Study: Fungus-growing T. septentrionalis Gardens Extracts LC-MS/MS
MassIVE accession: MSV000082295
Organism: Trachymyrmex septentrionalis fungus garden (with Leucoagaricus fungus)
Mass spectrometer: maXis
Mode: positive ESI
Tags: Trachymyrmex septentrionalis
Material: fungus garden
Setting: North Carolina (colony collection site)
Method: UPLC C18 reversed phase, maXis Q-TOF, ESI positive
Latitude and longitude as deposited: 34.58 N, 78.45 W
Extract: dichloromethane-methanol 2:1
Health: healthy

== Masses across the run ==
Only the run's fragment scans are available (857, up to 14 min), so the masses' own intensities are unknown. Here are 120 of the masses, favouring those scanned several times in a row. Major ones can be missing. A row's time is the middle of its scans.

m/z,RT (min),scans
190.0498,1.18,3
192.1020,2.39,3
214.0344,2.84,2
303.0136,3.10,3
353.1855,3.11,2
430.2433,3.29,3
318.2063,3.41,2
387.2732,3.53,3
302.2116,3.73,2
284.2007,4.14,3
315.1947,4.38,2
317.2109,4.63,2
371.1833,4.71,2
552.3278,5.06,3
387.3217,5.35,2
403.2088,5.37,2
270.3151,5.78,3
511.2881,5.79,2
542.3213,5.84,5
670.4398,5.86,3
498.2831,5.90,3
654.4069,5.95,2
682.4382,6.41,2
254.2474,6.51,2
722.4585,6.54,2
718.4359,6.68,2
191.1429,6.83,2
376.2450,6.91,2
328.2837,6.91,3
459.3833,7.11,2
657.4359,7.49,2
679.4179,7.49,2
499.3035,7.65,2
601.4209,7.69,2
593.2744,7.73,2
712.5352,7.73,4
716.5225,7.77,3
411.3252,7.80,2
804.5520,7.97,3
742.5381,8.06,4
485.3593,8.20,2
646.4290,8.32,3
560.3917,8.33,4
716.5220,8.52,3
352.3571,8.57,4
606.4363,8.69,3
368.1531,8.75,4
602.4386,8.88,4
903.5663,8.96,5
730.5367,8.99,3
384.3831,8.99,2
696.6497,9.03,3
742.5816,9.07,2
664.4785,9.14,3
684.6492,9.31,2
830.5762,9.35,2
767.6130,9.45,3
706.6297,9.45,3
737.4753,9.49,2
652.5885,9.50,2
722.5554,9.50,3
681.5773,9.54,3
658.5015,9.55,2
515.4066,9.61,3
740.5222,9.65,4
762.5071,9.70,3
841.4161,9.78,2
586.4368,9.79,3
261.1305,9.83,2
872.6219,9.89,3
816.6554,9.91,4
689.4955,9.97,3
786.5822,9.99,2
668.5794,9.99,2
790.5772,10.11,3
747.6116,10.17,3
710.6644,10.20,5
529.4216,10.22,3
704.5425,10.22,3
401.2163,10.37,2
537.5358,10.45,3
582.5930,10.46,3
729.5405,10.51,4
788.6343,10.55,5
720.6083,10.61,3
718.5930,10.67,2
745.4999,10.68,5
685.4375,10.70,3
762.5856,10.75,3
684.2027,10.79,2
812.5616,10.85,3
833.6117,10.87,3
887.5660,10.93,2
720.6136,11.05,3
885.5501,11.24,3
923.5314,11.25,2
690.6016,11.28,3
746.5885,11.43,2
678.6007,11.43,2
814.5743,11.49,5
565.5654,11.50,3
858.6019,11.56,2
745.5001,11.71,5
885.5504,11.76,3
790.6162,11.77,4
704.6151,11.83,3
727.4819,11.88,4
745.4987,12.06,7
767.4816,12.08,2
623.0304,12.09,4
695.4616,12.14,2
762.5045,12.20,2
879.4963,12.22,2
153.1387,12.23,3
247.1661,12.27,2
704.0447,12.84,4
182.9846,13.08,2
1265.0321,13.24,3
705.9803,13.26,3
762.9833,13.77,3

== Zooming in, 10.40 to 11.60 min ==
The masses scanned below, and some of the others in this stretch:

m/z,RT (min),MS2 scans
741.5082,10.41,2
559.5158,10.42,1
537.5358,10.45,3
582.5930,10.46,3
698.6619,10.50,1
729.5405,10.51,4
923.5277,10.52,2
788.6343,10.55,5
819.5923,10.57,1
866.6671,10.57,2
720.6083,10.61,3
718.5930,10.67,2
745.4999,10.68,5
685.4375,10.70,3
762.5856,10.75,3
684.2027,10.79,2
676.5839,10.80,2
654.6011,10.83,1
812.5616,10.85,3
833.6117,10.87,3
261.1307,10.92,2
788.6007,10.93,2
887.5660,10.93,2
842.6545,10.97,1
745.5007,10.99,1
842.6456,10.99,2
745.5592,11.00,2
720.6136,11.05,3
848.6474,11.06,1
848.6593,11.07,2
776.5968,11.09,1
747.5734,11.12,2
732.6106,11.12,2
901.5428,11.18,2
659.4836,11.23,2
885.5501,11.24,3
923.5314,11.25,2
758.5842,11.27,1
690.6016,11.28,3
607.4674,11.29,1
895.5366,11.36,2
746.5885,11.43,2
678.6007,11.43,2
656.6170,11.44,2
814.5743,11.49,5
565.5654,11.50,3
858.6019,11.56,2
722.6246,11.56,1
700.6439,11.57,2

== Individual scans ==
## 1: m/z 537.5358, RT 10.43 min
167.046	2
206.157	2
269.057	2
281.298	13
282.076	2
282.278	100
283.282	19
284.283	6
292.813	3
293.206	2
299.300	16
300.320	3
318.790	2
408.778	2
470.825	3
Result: C34H69N2O2+; most likely C34H68N2O2 as [M+H]+. No structure assigned. A better scan would help confirm this.
Peak formulas, by exact mass: 282.278: C18H36NO+
Ranked candidates for C34H68N2O2 [M+H]+: N-[2-(hexadecanoylamino)ethyl]hexadecanamide, CCCCCCCCCCCCCCCC(=O)NCCNC(=O)CCCCCCCCCCCCCCC 0.45; none of these 0.55

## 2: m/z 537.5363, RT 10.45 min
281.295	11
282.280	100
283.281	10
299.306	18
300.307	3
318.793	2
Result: [M+H]+ of C34H68N2O2; a weak lead is N-[2-(hexadecanoylamino)ethyl]hexadecanamide, CCCCCCCCCCCCCCCC(=O)NCCNC(=O)CCCCCCCCCCCCCCC or something close to it. Class: Fatty Acyls.
Peak formulas, by exact mass: 281.295: C18H37N2+; 282.280: C18H36NO+; 299.306: C18H39N2O+

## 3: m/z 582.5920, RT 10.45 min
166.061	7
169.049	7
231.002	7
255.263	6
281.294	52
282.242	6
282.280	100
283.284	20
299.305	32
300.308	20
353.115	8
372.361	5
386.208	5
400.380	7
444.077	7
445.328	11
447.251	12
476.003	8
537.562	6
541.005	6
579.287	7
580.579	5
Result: [M+NH4]+ of C36H72N2O2; a weak lead is N-[2-(hexadecanoylamino)ethyl]octadecanamide, CCCCCCCCCCCCCCCCCC(=O)NCCNC(=O)CCCCCCCCCCCCCCC or something close to it. A better scan would help confirm this.
Peak formulas, by exact mass: 281.294: C18H37N2+; 282.242: C17H32NO2+; 282.280: C18H36NO+; 299.305: C18H39N2O+; 372.361: C21H46N3O2+

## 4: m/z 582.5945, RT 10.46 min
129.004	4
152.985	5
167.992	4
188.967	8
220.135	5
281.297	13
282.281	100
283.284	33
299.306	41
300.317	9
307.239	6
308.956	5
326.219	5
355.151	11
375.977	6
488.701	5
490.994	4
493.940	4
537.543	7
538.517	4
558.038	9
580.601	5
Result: Tentative composition C36H76N3O2+. A better scan would help confirm this.
Peak formulas, by exact mass: 281.297: C18H37N2+; 282.281: C18H36NO+; 299.306: C18H39N2O+
Ranked candidates for C36H72N2O2 [M+NH4]+: N-[2-(hexadecanoylamino)ethyl]octadecanamide, CCCCCCCCCCCCCCCCCC(=O)NCCNC(=O)CCCCCCCCCCCCCCC 0.30; none of these 0.70

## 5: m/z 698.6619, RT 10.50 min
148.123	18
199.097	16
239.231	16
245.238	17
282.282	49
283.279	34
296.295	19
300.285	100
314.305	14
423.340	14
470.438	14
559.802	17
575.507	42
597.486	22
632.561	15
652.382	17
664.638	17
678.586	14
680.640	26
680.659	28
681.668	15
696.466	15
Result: Tentative composition C43H88NO5+. Much of the strong signal is not assigned to this ion.

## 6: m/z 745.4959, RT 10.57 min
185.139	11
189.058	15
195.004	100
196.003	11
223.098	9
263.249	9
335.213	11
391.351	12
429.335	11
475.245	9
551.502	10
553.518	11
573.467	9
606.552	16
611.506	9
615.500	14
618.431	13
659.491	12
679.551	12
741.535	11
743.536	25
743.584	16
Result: Tentative composition C38H75NaO10P+.
Peak formulas, by exact mass: 195.004: C3H9NaO6P+; 223.098: C12H15O4+; 475.245: C21H41NaO8P+; 553.518: C35H69O4+; 611.506: C33H72O7P+

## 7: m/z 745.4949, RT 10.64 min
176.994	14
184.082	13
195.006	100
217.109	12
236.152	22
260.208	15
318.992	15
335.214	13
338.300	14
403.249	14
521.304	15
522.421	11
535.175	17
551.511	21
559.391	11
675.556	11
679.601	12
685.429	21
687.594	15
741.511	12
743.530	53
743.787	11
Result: Tentative composition C38H75NaO10P+. A better scan would help confirm this.

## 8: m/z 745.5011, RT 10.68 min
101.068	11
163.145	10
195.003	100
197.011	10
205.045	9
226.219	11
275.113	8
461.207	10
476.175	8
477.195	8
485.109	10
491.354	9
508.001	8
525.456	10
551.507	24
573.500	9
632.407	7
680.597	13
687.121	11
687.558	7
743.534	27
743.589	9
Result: Tentative composition C38H75NaO10P+. Class: Glycerophospholipids.
Peak formulas, by exact mass: 195.003: C3H9NaO6P+; 275.113: C12H19O7+; 551.507: C35H67O4+; 573.500: C34H70O4P+

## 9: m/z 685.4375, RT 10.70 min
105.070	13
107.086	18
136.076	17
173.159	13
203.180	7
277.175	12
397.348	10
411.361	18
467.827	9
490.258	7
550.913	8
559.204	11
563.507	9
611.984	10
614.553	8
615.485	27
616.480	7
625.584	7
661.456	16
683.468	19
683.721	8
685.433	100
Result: Low-mass fragments fit 107.086 C8H11+, 105.070 C8H9+.

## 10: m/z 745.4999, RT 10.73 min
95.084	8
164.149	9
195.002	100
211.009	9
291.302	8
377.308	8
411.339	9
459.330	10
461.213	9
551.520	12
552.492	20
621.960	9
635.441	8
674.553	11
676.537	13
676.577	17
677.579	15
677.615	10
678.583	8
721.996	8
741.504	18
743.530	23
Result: Tentative composition C38H75NaO10P+.
Peak formulas, by exact mass: 195.002: C3H9NaO6P+; 377.308: C24H41O3+

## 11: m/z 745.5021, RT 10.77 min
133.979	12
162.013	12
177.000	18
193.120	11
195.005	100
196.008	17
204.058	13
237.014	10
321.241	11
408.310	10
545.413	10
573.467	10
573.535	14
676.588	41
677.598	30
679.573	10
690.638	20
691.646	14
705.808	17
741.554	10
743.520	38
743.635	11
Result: Tentative composition C38H75NaO10P+. A better scan would help confirm this.

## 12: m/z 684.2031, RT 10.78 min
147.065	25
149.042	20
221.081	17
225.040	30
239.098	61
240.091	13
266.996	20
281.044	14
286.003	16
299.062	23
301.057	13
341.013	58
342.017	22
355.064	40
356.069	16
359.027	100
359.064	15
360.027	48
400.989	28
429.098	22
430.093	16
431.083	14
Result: Likely siloxane background ion.

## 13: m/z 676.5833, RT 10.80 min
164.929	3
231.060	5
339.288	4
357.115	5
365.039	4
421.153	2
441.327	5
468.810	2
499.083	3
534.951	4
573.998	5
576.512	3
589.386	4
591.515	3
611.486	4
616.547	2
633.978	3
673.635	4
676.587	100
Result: Ion formula C40H79NNaO5+; adduct and structure open. This ion alone may not settle the call.

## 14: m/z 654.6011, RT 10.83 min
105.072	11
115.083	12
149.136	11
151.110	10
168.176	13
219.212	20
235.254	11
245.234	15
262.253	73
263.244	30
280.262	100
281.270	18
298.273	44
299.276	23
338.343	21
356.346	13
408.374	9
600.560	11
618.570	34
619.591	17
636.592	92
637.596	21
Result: C40H80NO5+; most likely C40H79NO5 as [M+H]+. No structure assigned.
Peak formulas, by exact mass: 168.176: C11H22N+; 219.212: C16H27+; 262.253: C18H32N+; 280.262: C18H34NO+; 298.273: C18H36NO2+; 338.343: C22H44NO+; 356.346: C26H44+•; 600.560: C36H74NO5+; 636.592: C40H78NO4+

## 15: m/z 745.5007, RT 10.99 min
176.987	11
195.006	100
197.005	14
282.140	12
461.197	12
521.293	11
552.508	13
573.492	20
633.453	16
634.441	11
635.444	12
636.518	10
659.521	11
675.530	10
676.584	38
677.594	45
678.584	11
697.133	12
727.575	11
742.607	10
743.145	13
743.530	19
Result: Tentative composition C40H74O10P+.

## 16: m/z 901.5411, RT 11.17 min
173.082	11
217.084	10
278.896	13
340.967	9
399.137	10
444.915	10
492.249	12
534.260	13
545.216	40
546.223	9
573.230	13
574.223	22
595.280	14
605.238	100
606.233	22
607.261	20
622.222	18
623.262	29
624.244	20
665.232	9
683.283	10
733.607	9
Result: C55H73N4O7+; most likely C55H72N4O7 as [M+H]+. No structure assigned. Class: Tetrapyrroles and derivatives. A better scan would help confirm this.
Peak formulas, by exact mass: 173.082: C9H9N4+; 217.084: C8H13N2O5+; 492.249: C28H34N3O5+; 534.260: C30H36N3O6+; 546.223: C30H32N3O7+; 573.230: C37H33O6+; 574.223: C36H32NO6+; 605.238: C35H33N4O6+; 606.233: C36H34N2O7+•; 607.261: C37H37NO7+•; 623.262: C36H37N3O7+•
Ranked candidates for C55H72N4O7 [M+H]+: C=Cc1c(C)c2cc3nc(c4c5[nH]c(cc6nc(cc1[nH]2)C(C=O)=C6CC)c(C)c5C(=O)C4(O)C(=O)OC)C(CCC(=O)OCC=C(C)CCCC(C)CCCC(C)CCCC(C)C)C3C 0.37; none of these 0.63

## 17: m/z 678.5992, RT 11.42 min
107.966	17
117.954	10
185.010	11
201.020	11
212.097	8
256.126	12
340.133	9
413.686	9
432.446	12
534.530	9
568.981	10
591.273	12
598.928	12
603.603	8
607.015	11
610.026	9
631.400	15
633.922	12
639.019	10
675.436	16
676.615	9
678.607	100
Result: Tentative composition C40H81NNaO5+. This ion alone may not settle the call.

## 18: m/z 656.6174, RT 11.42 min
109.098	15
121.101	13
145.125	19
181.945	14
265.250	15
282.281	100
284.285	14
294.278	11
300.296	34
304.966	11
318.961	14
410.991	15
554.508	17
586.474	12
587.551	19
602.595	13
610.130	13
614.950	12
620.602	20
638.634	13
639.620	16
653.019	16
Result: Probably Cer 40:0;O4, C40H81NO5, as [M+H]+. Much of the strong signal is not assigned to this ion.

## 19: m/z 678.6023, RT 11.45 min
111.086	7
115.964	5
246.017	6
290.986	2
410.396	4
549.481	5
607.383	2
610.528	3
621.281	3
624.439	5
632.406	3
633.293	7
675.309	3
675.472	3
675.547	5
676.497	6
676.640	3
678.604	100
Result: Elutes with scan 18, and the two masses fit one molecule, C40H81NO5, as [M+H]+ there and [M+Na]+ here. That would make the ion C40H81NNaO5+.

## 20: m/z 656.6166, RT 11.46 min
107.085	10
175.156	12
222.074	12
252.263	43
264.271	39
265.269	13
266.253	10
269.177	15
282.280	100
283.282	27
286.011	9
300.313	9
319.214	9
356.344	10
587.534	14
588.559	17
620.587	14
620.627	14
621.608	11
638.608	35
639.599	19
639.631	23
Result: Tentatively the lipid Cer 40:0;O4 (C40H81NO5, [M+H]+).

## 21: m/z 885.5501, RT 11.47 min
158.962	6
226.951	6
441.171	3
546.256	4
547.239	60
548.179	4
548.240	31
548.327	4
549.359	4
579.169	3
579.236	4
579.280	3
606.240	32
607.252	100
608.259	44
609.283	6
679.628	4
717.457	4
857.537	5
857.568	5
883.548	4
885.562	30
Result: C55H73N4O6+; most likely C55H72N4O6 as [M+H]+. No structure assigned. Class: Tetrapyrroles and derivatives.
Peak formulas, by exact mass: 547.239: C33H31N4O4+; 548.179: C32H26N3O6+; 548.240: C35H34NO5+; 548.327: C36H42N3O2+; 607.252: C35H35N4O6+; 608.259: C35H36N4O6+•; 885.562: C55H73N4O6+ (precursor)

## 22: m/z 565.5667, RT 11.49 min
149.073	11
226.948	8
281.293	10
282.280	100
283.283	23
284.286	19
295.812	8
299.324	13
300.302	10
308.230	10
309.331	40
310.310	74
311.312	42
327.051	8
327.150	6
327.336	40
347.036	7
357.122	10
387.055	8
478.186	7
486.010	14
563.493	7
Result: Tentative composition C36H73N2O2+.
Peak formulas, by exact mass: 282.280: C18H36NO+; 310.310: C20H40NO+; 327.336: C20H43N2O+
Ranked candidates for C36H72N2O2 [M+H]+: N-[2-(hexadecanoylamino)ethyl]octadecanamide, CCCCCCCCCCCCCCCCCC(=O)NCCNC(=O)CCCCCCCCCCCCCCC 0.18; N-[4-(hexadecanoylamino)butyl]hexadecanamide, CCCCCCCCCCCCCCCC(=O)NCCCCNC(=O)CCCCCCCCCCCCCCC 0.14; none of these 0.68

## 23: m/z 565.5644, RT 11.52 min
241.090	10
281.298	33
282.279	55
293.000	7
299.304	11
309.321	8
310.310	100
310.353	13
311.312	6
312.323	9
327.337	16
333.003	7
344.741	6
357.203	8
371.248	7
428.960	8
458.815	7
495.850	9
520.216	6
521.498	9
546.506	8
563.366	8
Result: Likely N-[2-(hexadecanoylamino)ethyl]octadecanamide, CCCCCCCCCCCCCCCCCC(=O)NCCNC(=O)CCCCCCCCCCCCCCC or a close isomer (C36H72N2O2, [M+H]+). Class: Fatty Acyls. A better scan would help confirm this.
Peak formulas, by exact mass: 282.279: C18H36NO+; 299.304: C18H39N2O+; 310.310: C20H40NO+; 327.337: C20H43N2O+

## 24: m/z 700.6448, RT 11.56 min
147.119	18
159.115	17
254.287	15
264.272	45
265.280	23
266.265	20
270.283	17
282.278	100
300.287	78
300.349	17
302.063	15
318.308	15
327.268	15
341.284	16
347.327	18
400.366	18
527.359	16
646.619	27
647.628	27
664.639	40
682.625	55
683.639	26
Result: Tentative composition C42H86NO6+.

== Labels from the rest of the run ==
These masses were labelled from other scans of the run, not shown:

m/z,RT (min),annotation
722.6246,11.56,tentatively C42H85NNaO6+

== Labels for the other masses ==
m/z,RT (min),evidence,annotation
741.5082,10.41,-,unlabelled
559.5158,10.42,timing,"probably [M+Na]+ of the molecule that gives 537.5358 (tentatively N-[2-(hexadecanoylamino)ethyl]hexadecanamide or an isomer), usually a lab contaminant"
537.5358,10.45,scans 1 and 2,"tentatively N-[2-(hexadecanoylamino)ethyl]hexadecanamide or an isomer, C34H68N2O2 [M+H]+, usually a lab contaminant"
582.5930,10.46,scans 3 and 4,"tentatively N-[2-(hexadecanoylamino)ethyl]octadecanamide or an isomer, C36H72N2O2 [M+NH4]+, usually a lab contaminant"
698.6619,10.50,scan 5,tentatively C43H88NO5+ (the spectrum may be mixed)
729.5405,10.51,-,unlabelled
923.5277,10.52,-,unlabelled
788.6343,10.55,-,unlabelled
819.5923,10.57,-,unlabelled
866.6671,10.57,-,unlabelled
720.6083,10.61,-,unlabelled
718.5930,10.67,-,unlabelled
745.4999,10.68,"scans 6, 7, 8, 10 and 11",tentatively C38H75NaO10P+
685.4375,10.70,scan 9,unlabelled
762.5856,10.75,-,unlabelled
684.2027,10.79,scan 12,probably a siloxane background ion
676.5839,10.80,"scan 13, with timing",probably [M+Na]+ of the molecule that gives 654.6011 (C40H79NO5)
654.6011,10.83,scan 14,probably C40H79NO5 [M+H]+
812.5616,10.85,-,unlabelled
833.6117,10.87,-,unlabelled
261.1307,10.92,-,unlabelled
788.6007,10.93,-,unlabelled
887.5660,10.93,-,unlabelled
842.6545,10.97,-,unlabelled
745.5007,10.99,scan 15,tentatively C40H74O10P+
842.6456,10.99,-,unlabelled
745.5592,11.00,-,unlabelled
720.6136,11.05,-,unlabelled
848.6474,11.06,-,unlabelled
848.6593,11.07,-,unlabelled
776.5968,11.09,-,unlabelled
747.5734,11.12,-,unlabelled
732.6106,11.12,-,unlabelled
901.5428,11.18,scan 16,probably C55H72N4O7 [M+H]+
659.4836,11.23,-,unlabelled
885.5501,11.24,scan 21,probably C55H72N4O6 [M+H]+
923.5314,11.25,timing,probably [M+Na]+ of the molecule that gives 901.5428 (C55H72N4O7)
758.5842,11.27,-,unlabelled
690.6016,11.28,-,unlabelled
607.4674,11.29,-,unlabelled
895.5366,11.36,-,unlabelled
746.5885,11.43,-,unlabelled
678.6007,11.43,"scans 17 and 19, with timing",probably [M+Na]+ of the molecule that gives 656.6170 (likely Cer 40:0;O4)
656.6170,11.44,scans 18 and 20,"likely Cer 40:0;O4, C40H81NO5 [M+H]+ (the spectrum may be mixed)"
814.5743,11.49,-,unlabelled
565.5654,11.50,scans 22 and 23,"likely N-[2-(hexadecanoylamino)ethyl]octadecanamide or an isomer, C36H72N2O2 [M+H]+, usually a lab contaminant"
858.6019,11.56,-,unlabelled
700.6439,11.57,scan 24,tentatively C42H86NO6+

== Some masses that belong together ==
- At 10.45 min, 2 masses probably come from one molecule, tentatively N-[2-(hexadecanoylamino)ethyl]hexadecanamide or an isomer (C34H68N2O2), usually a lab contaminant: 537.5358 [M+H]+ and 559.5158 [M+Na]+.
- At 10.83 min, 2 masses probably come from one molecule, C40H79NO5: 654.6011 [M+H]+ and 676.5839 [M+Na]+.
- At 11.18 min, 2 masses probably come from one molecule, C55H72N4O7: 901.5428 [M+H]+ and 923.5314 [M+Na]+.
- At 11.44 min, 2 masses probably come from one molecule, likely Cer 40:0;O4 (C40H81NO5): 656.6170 [M+H]+ and 678.6007 [M+Na]+.